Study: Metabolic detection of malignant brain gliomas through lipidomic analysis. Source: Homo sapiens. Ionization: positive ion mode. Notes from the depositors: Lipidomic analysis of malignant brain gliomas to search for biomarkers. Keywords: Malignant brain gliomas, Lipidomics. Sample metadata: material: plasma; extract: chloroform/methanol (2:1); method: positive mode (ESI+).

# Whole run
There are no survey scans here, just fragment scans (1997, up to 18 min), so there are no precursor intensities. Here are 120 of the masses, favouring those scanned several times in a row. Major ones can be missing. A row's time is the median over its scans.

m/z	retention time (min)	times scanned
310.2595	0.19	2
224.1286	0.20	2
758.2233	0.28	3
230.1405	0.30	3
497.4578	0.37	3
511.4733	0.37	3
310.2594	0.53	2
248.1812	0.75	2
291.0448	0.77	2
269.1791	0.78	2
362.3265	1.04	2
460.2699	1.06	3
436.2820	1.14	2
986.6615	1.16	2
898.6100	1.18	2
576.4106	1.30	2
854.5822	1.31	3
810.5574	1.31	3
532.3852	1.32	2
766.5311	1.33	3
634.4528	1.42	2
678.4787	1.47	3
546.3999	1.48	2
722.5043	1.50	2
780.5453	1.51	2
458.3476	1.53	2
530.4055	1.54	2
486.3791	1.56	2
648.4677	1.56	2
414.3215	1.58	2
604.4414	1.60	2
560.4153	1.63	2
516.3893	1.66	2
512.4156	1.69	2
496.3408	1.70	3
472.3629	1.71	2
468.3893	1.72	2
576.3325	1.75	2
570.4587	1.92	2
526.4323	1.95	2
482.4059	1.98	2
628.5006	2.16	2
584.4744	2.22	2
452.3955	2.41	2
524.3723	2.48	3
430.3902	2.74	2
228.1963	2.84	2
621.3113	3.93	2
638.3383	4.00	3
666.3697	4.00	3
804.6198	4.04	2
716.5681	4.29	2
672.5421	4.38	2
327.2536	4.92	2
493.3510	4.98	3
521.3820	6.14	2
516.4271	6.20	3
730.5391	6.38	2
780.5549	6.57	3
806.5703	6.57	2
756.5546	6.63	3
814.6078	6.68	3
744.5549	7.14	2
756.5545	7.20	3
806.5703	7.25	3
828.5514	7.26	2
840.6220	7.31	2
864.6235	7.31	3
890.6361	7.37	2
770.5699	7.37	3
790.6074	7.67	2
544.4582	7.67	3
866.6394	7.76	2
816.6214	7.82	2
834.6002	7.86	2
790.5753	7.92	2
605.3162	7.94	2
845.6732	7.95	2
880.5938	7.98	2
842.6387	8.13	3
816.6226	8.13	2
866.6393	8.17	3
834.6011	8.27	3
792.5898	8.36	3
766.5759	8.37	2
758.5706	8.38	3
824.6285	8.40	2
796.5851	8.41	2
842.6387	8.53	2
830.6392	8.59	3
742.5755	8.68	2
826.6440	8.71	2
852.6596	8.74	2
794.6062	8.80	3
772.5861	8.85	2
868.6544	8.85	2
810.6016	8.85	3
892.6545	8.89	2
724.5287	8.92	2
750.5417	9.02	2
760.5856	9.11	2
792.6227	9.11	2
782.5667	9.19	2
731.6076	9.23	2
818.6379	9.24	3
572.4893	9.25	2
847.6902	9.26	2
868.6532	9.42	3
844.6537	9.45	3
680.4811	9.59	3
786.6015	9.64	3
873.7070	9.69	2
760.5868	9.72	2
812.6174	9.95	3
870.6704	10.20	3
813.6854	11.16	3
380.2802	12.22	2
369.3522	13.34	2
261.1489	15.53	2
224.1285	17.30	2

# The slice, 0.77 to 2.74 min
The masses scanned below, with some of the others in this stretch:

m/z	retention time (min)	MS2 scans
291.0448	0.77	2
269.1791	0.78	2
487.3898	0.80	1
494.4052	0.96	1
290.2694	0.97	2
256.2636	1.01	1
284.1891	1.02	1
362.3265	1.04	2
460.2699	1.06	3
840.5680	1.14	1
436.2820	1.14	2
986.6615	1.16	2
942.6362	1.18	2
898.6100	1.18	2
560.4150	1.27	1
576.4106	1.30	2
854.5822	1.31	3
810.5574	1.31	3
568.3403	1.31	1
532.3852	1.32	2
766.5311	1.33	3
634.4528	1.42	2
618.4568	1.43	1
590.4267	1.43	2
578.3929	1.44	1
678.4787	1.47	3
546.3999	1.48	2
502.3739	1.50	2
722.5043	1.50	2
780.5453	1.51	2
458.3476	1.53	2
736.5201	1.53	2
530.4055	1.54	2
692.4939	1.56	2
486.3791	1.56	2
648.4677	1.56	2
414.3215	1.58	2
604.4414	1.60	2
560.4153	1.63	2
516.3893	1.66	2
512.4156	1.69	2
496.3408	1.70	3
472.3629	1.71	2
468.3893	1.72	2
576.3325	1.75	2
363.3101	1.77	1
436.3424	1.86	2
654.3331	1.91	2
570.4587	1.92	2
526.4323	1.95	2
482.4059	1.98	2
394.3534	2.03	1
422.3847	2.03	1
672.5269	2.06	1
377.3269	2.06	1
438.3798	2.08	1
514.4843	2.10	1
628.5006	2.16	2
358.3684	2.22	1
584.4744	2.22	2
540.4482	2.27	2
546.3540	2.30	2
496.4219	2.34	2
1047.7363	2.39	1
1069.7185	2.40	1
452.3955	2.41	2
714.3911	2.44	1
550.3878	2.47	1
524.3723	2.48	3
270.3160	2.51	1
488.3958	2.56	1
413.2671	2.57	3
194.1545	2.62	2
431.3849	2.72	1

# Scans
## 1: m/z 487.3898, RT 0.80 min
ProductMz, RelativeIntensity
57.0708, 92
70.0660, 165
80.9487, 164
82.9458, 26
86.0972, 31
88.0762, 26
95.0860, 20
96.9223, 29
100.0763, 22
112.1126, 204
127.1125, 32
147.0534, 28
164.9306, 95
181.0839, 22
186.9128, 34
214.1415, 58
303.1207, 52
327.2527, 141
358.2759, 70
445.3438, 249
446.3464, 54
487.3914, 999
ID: Tentative formulas, best first: C30H51N2O3+ 0.26. Losses from the precursor: C3H6 to 445.3438. Fragments with one fitting formula: 127.1125 C8H15O+, 112.1126 C7H14N+, 100.0763 C5H10NO+, 95.0860 C7H11+, 88.0762 C4H10NO+, 86.0972 C5H12N+, 70.0660 C4H8N+. Commonly read as 70.0660 (proline immonium), though other structures fit.

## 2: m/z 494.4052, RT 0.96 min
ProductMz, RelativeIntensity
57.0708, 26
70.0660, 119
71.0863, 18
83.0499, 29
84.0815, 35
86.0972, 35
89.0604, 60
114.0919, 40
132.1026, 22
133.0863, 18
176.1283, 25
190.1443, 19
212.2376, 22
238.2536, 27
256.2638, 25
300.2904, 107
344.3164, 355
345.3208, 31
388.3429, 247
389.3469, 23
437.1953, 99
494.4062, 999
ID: C26H56NO7+; most likely C26H55NO7 as [M+H]+. No structure assigned.
Candidates for C26H55NO7 [M+H]+, with the chance of each: CCCCCCCCCCCCN(CCOCCOCCO)CCOCCOCCOCCO (in silico), p=22% | something else, p=78%
Annotated peaks: 494.4062 = C26H56NO7+ (precursor) | 388.3429 = C22H46NO4+ | 344.3164 = C20H42NO3+ | 300.2904 = C18H38NO2+ | 256.2638 = C16H34NO+ | 238.2536 = C16H32N+ | 212.2376 = C14H30N+ | 190.1443 = C9H20NO3+ | 176.1283 = C8H18NO3+ | 132.1026 = C6H14NO2+ | 114.0919 = C6H12NO+ | 86.0972 = C5H12N+ | 84.0815 = C5H10N+ | 83.0499 = C5H7O+ | 71.0863 = C5H11+ | 70.0660 = C4H8N+ | 57.0708 = C4H9+

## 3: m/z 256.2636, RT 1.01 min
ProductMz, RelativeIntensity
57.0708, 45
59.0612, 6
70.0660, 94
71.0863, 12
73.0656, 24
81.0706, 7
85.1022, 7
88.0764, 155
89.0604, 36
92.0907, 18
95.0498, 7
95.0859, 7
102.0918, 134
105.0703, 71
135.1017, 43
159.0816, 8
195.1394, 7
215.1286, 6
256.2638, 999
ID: Composition C16H34NO+; not identified further.
Annotated peaks: 256.2638 = C16H34NO+ (precursor) | 102.0918 = C5H12NO+ | 95.0859 = C7H11+ | 88.0764 = C4H10NO+ | 85.1022 = C6H13+ | 81.0706 = C6H9+ | 73.0656 = C4H9O+ | 71.0863 = C5H11+ | 70.0660 = C4H8N+ | 57.0708 = C4H9+

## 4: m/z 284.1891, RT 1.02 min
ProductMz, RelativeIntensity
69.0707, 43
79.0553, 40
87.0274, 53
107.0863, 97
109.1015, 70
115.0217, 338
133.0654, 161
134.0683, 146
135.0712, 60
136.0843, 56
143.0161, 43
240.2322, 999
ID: Fragments with one fitting formula: 109.1015 C8H13+, 107.0863 C8H11+.

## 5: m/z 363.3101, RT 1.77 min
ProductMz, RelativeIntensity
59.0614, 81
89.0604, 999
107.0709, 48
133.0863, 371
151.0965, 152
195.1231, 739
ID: C20H43O5+; most likely C20H42O5 as [M+H]+. No structure assigned. Likely class: Organooxygen compounds.
Annotated peaks: 195.1231 = C8H19O5+ | 151.0965 = C6H15O4+ | 107.0709 = C4H11O3+

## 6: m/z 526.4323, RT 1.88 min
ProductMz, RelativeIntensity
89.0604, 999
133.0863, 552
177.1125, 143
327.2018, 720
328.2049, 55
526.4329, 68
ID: C27H60NO8+; most likely C27H56O8 as [M+NH4]+. No structure assigned. Likely class: Organooxygen compounds.
Candidates for C27H56O8 [M+NH4]+, with the chance of each: CCCCCCCCCCCCCOCCOCCOCCOCCOCCOCCOCCO, p=18% | CCCCCCCCCCCC(C)OCCOCCOCCOCCOCCOCCOCCO (in silico), p=6% | something else, p=76%
Annotated peaks: 526.4329 = C27H60NO8+ (precursor) | 327.2018 = C14H31O8+

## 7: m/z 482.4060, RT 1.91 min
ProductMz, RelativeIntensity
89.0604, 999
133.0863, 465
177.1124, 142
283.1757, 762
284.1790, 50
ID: C25H56NO7+; most likely C25H52O7 as [M+NH4]+. No structure assigned. Likely class: Organooxygen compounds.
Candidates for C25H52O7 [M+NH4]+, with the chance of each: CCCCCCCCCCCCCOCCOCCOCCOCCOCCOCCO, p=28% | CCCCCCCCCCCC(C)OCCOCCOCCOCCOCCOCCO (in silico), p=6% | something else, p=66%
Annotated peaks: 283.1757 = C12H27O7+

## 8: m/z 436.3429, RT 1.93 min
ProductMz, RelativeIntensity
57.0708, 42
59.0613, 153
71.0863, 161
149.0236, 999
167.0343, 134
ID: C26H46NO4+; most likely C26H42O4 as [M+NH4]+. No structure assigned. Likely class: Benzene and substituted derivatives.
Annotated peaks: 167.0343 = C8H7O4+ | 149.0236 = C8H5O3+ | 71.0863 = C5H11+ | 57.0708 = C4H9+

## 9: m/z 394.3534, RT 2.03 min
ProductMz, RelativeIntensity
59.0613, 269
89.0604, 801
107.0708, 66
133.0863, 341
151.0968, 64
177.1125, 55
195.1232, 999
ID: C21H48NO5+; most likely C21H44O5 as [M+NH4]+. No structure assigned. Likely class: Organooxygen compounds.
Candidates for C21H44O5 [M+NH4]+, with the chance of each: 2-[2-[2-(2-tridecoxyethoxy)ethoxy]ethoxy]ethanol, CCCCCCCCCCCCCOCCOCCOCCOCCO, p=31% | CCCCCCCCCCCC(C)OCCOCCOCCOCCO (in silico), p=3% | something else, p=66%
Annotated peaks: 195.1232 = C8H19O5+ | 151.0968 = C6H15O4+ | 107.0708 = C4H11O3+

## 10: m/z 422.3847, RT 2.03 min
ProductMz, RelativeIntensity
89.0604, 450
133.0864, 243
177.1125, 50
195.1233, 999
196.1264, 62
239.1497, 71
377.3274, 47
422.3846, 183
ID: C23H52NO5+; most likely C23H48O5 as [M+NH4]+. No structure assigned.
Candidates for C23H48O5 [M+NH4]+, with the chance of each: 2-[2-[2-(2-pentadecoxyethoxy)ethoxy]ethoxy]ethanol, CCCCCCCCCCCCCCCOCCOCCOCCOCCO, p=48% | something else, p=52%
Annotated peaks: 422.3846 = C23H52NO5+ (precursor) | 377.3274 = C21H45O5+ | 195.1233 = C8H19O5+

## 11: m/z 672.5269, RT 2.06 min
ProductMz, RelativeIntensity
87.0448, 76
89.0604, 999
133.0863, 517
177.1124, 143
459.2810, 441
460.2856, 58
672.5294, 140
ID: C34H74NO11+; most likely C34H70O11 as [M+NH4]+. No structure assigned. Likely class: Organooxygen compounds.
Candidates for C34H70O11 [M+NH4]+, with the chance of each: CCCCCCCCCCCCCCOCCOCCOCCOCCOCCOCCOCCOCCOCCOCCO, p=28% | CCCCCCCCCCCCC(C)OCCOCCOCCOCCOCCOCCOCCOCCOCCOCCO (in silico), p=5% | something else, p=67%
Annotated peaks: 672.5294 = C34H74NO11+ (precursor) | 459.2810 = C20H43O11+ | 177.1124 = C8H17O4+ | 133.0863 = C6H13O3+ | 89.0604 = C4H9O2+ | 87.0448 = C4H7O2+

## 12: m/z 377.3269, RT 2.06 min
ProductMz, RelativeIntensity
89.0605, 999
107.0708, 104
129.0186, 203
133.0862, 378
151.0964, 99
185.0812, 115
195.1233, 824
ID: Elutes with scan 9, and together they fit one molecule, C21H44O5, as [M+NH4]+ there and [M+H]+ here. So this ion is probably C21H45O5+.
Candidates for C21H44O5 [M+H]+, with the chance of each: 2-[2-[2-(2-tridecoxyethoxy)ethoxy]ethoxy]ethanol, CCCCCCCCCCCCCOCCOCCOCCOCCO, p=46% | 2-[2-[2-[2-(11-methyldodecoxy)ethoxy]ethoxy]ethoxy]ethanol, CC(C)CCCCCCCCCCOCCOCCOCCOCCO, p=3% | something else, p=51%
Annotated peaks: 195.1233 = C8H19O5+ | 151.0964 = C6H15O4+ | 107.0708 = C4H11O3+

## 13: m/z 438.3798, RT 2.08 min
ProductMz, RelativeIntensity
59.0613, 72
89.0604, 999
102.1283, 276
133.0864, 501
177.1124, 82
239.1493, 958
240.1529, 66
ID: Composition C23H52NO6+; not identified further. Likely class: Organooxygen compounds.
Annotated peaks: 239.1493 = C10H23O6+

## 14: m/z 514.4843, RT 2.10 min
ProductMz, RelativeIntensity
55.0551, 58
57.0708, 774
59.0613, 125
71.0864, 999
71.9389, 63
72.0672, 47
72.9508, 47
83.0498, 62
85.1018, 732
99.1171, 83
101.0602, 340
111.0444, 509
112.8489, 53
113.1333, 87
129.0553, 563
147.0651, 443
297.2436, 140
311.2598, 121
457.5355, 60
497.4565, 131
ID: C31H64NO4+; most likely C31H60O4 as [M+NH4]+. No structure assigned. Likely class: Fatty Acyls.
Candidates for C31H60O4 [M+NH4]+, with the chance of each: 1-O-dodecyl 6-O-tridecyl hexanedioate, CCCCCCCCCCCCCOC(=O)CCCCC(=O)OCCCCCCCCCCCC, p=11% | CC(C)CCCCCCCCCCOC(=O)CCCCC(=O)OCCCCCCCCCC(C)C (in silico), p=4% | something else, p=85%
Annotated peaks: 147.0651 = C6H11O4+ | 129.0553 = C6H9O3+ | 113.1333 = C8H17+ | 111.0444 = C6H7O2+ | 101.0602 = C5H9O2+ | 99.1171 = C7H15+ | 85.1018 = C6H13+ | 83.0498 = C5H7O+ | 71.0864 = C5H11+ | 57.0708 = C4H9+ | 55.0551 = C4H7+

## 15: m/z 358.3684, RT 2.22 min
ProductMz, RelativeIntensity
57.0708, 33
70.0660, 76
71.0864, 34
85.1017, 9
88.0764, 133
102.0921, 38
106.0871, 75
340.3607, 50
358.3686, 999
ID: Composition C22H48NO2+; not identified further.
Annotated peaks: 358.3686 = C22H48NO2+ (precursor) | 85.1017 = C6H13+ | 71.0864 = C5H11+ | 57.0708 = C4H9+

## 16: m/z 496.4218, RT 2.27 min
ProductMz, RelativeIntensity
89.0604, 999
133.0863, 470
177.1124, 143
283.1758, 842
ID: C26H58NO7+; most likely C26H54O7 as [M+NH4]+. No structure assigned. Likely class: Organooxygen compounds.
Annotated peaks: 283.1758 = C12H27O7+

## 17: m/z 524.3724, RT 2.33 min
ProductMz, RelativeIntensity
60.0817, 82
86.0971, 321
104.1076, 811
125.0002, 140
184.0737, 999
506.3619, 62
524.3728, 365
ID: Lipid: LPC 18:0 (C26H54NO7P, [M+H]+). The spectrum gives chain length, not branching or attachment site.
Annotated peaks: 524.3728 = C26H55NO7P+ (precursor) | 506.3619 = C26H53NO6P+ | 184.0737 = C5H15NO4P+ | 125.0002 = C2H6O4P+ | 104.1076 = C5H14NO+ | 86.0971 = C5H12N+ | 60.0817 = C3H10N+

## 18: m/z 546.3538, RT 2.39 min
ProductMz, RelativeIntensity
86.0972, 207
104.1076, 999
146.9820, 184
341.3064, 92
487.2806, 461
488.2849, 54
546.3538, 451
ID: Composition C26H54NNaO7P+; not identified further. Likely class: Glycerophospholipids.
Annotated peaks: 546.3538 = C26H54NNaO7P+ (precursor) | 487.2806 = C23H45NaO7P+ | 341.3064 = C21H41O3+ | 146.9820 = C2H5NaO4P+ | 104.1076 = C5H14NO+ | 86.0972 = C5H12N+

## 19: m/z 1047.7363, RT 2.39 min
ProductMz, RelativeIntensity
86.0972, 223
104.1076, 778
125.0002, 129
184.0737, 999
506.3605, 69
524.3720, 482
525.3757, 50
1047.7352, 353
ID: Composition C52H109N2O14P2+; not identified further. Likely class: Glycerophospholipids.
Annotated peaks: 1047.7352 = C52H109N2O14P2+ (precursor) | 184.0737 = C5H15NO4P+ | 125.0002 = C2H6O4P+ | 104.1076 = C5H14NO+ | 86.0972 = C5H12N+

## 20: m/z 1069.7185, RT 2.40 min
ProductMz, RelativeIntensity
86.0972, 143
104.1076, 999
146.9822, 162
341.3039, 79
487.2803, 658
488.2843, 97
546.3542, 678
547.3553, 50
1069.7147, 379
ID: Appears at about the same time as scan 17, and together they fit one molecule, C26H54NO7P, as [M+H]+ there and [2M+Na]+ here. That would make the ion C52H108N2NaO14P2+.
Annotated peaks: 1069.7147 = C52H108N2NaO14P2+ (precursor) | 146.9822 = C2H5NaO4P+ | 104.1076 = C5H14NO+ | 86.0972 = C5H12N+

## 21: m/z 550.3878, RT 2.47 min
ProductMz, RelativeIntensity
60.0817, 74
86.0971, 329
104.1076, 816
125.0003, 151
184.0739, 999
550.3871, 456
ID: LPC 20:1, C28H56NO7P, [M+H]+; lysophosphatidylcholine by its class-specific fragments.
Annotated peaks: 550.3871 = C28H57NO7P+ (precursor) | 184.0739 = C5H15NO4P+ | 125.0003 = C2H6O4P+ | 104.1076 = C5H14NO+ | 86.0971 = C5H12N+ | 60.0817 = C3H10N+

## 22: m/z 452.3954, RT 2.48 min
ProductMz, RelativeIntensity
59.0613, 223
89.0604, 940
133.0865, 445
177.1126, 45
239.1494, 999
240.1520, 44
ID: Likely CCCCCCCCCCCCCCOCCOCCOCCOCCOCCO or a close isomer (C24H50O6, [M+NH4]+).
Annotated peaks: 239.1494 = C10H23O6+

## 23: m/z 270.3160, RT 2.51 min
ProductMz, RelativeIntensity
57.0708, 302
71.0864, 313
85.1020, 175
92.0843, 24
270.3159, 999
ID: Composition C18H40N+; not identified further. Likely class: Organonitrogen compounds.
Annotated peaks: 270.3159 = C18H40N+ (precursor) | 85.1020 = C6H13+ | 71.0864 = C5H11+ | 57.0708 = C4H9+

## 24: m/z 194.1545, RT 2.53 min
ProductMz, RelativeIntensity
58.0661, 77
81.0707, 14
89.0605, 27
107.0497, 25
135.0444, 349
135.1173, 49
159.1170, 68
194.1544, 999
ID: C12H20NO+; most likely C12H19NO as [M+H]+. No structure assigned.

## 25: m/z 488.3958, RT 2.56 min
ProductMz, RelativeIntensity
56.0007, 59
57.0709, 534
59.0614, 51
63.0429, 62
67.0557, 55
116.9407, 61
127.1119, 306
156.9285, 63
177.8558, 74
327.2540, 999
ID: Tentative composition C27H54NO6+.
Annotated peaks: 327.2540 = C19H35O4+ | 127.1119 = C8H15O+ | 57.0709 = C4H9+

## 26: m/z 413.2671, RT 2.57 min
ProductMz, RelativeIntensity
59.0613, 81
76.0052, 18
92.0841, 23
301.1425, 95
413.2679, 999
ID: C24H38NaO4+; most likely C24H38O4 as [M+Na]+. No structure assigned.

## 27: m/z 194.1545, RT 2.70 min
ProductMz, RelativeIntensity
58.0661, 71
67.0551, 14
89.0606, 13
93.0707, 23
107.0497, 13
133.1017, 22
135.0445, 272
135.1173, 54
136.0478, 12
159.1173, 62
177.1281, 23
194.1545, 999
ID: C12H20NO+; most likely C12H19NO as [M+H]+. No structure assigned.

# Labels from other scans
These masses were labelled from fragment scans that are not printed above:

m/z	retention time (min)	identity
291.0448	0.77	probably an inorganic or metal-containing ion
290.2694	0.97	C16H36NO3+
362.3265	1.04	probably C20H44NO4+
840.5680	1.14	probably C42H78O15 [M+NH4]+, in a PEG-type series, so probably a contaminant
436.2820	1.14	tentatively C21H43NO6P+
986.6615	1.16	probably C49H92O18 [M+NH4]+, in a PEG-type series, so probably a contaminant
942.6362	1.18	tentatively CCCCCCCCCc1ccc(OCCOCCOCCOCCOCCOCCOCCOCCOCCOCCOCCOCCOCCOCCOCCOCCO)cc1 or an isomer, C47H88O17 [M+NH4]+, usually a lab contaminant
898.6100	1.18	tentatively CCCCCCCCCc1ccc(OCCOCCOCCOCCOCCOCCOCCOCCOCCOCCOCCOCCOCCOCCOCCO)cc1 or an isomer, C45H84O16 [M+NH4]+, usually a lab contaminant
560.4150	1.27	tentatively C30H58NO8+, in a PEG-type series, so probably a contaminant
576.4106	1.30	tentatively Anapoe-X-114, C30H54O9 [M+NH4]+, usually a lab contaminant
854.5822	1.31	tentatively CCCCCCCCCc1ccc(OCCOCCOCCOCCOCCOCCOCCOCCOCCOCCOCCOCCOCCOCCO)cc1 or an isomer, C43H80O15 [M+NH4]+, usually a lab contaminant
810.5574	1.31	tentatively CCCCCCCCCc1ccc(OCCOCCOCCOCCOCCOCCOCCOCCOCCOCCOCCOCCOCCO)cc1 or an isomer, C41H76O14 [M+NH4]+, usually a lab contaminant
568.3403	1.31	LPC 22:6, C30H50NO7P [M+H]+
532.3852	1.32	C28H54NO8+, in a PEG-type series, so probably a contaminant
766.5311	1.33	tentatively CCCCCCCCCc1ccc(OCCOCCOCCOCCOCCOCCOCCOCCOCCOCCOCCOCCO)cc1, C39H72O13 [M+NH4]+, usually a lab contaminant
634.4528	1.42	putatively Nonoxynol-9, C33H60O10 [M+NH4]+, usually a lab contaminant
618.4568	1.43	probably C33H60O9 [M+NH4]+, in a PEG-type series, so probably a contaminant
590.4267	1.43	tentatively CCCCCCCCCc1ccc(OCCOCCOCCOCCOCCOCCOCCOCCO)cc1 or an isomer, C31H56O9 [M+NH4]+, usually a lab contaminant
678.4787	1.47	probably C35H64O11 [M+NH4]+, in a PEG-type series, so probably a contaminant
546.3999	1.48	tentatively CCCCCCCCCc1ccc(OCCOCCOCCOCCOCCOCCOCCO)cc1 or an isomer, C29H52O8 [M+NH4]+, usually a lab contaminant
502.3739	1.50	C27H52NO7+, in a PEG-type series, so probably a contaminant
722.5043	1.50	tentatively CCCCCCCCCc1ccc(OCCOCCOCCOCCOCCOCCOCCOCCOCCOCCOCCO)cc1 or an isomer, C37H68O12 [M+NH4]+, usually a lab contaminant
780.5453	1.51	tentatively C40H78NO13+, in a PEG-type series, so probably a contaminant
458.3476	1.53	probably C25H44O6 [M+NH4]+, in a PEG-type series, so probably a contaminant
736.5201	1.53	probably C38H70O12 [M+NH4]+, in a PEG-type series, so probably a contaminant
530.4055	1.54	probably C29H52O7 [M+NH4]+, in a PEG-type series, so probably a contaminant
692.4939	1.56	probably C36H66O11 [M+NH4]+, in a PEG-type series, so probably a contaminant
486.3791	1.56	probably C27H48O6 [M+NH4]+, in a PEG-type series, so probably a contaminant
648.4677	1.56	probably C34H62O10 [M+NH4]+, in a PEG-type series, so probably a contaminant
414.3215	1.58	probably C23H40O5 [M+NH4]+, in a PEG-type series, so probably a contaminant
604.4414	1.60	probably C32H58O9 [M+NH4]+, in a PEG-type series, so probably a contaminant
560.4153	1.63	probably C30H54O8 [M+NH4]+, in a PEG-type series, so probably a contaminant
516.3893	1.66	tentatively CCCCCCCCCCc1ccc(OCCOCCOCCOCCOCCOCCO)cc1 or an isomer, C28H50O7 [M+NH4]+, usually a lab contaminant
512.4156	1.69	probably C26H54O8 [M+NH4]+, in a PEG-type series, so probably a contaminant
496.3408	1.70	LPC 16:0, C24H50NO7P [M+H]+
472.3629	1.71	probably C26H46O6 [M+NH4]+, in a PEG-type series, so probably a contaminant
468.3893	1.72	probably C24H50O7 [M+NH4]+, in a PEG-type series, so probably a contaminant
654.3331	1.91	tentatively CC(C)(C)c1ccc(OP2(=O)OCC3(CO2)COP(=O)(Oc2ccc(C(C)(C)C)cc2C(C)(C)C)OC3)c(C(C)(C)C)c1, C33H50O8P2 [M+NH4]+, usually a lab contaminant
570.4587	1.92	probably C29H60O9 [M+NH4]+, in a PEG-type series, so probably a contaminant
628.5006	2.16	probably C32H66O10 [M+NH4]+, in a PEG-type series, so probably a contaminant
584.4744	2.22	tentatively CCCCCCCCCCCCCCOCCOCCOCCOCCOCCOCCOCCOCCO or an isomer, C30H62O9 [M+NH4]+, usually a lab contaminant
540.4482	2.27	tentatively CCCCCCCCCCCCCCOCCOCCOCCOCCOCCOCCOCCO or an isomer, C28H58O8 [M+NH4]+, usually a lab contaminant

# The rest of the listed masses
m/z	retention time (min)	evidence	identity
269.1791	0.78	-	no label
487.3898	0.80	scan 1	no label
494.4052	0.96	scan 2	probably C26H55NO7 [M+H]+
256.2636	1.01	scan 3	C16H34NO+
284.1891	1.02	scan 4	no label
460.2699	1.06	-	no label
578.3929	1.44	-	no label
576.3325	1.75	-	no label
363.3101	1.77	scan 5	probably C20H42O5 [M+H]+
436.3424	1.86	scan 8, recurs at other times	probably C26H42O4 [M+NH4]+ (perhaps background, or a peak's tail)
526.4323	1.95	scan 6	probably C27H56O8 [M+NH4]+, in a PEG-type series, so probably a contaminant
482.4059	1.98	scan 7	probably C25H52O7 [M+NH4]+, in a PEG-type series, so probably a contaminant
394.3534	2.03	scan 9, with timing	probably [M+NH4]+ of the molecule that gives 377.3269 (C21H44O5)
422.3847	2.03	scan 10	probably C23H48O5 [M+NH4]+, in a PEG-type series, so probably a contaminant
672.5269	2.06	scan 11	probably C34H70O11 [M+NH4]+, in a PEG-type series, so probably a contaminant
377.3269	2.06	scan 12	probably C21H44O5 [M+H]+
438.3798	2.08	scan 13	C23H52NO6+, in a PEG-type series, so probably a contaminant
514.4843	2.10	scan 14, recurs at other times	probably C31H60O4 [M+NH4]+ (perhaps background, or a peak's tail)
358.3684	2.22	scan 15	C22H48NO2+
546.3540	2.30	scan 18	C26H54NNaO7P+
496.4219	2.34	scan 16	probably C26H54O7 [M+NH4]+, in a PEG-type series, so probably a contaminant
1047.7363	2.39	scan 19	C52H109N2O14P2+
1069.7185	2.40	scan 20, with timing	probably [2M+Na]+ of the molecule that gives 524.3723 (LPC 18:0)
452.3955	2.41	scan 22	likely CCCCCCCCCCCCCCOCCOCCOCCOCCOCCO or an isomer, C24H50O6 [M+NH4]+, usually a lab contaminant
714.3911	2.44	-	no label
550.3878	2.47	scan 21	LPC 20:1, C28H56NO7P [M+H]+
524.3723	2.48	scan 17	LPC 18:0, C26H54NO7P [M+H]+
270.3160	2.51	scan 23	C18H40N+
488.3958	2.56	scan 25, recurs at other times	tentatively C27H54NO6+ (perhaps background, or a peak's tail)
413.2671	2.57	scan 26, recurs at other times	probably C24H38O4 [M+Na]+ (perhaps background, or a peak's tail)
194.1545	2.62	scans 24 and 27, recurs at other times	probably C12H19NO [M+H]+ (perhaps background, or a peak's tail)
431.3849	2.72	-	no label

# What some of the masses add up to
- At 2.06 min, 2 masses probably come from one molecule, C21H44O5: 377.3269 [M+H]+ and 394.3534 [M+NH4]+.
- At 2.48 min, 2 masses probably come from one molecule, LPC 18:0 (C26H54NO7P): 524.3723 [M+H]+ and 1069.7185 [2M+Na]+.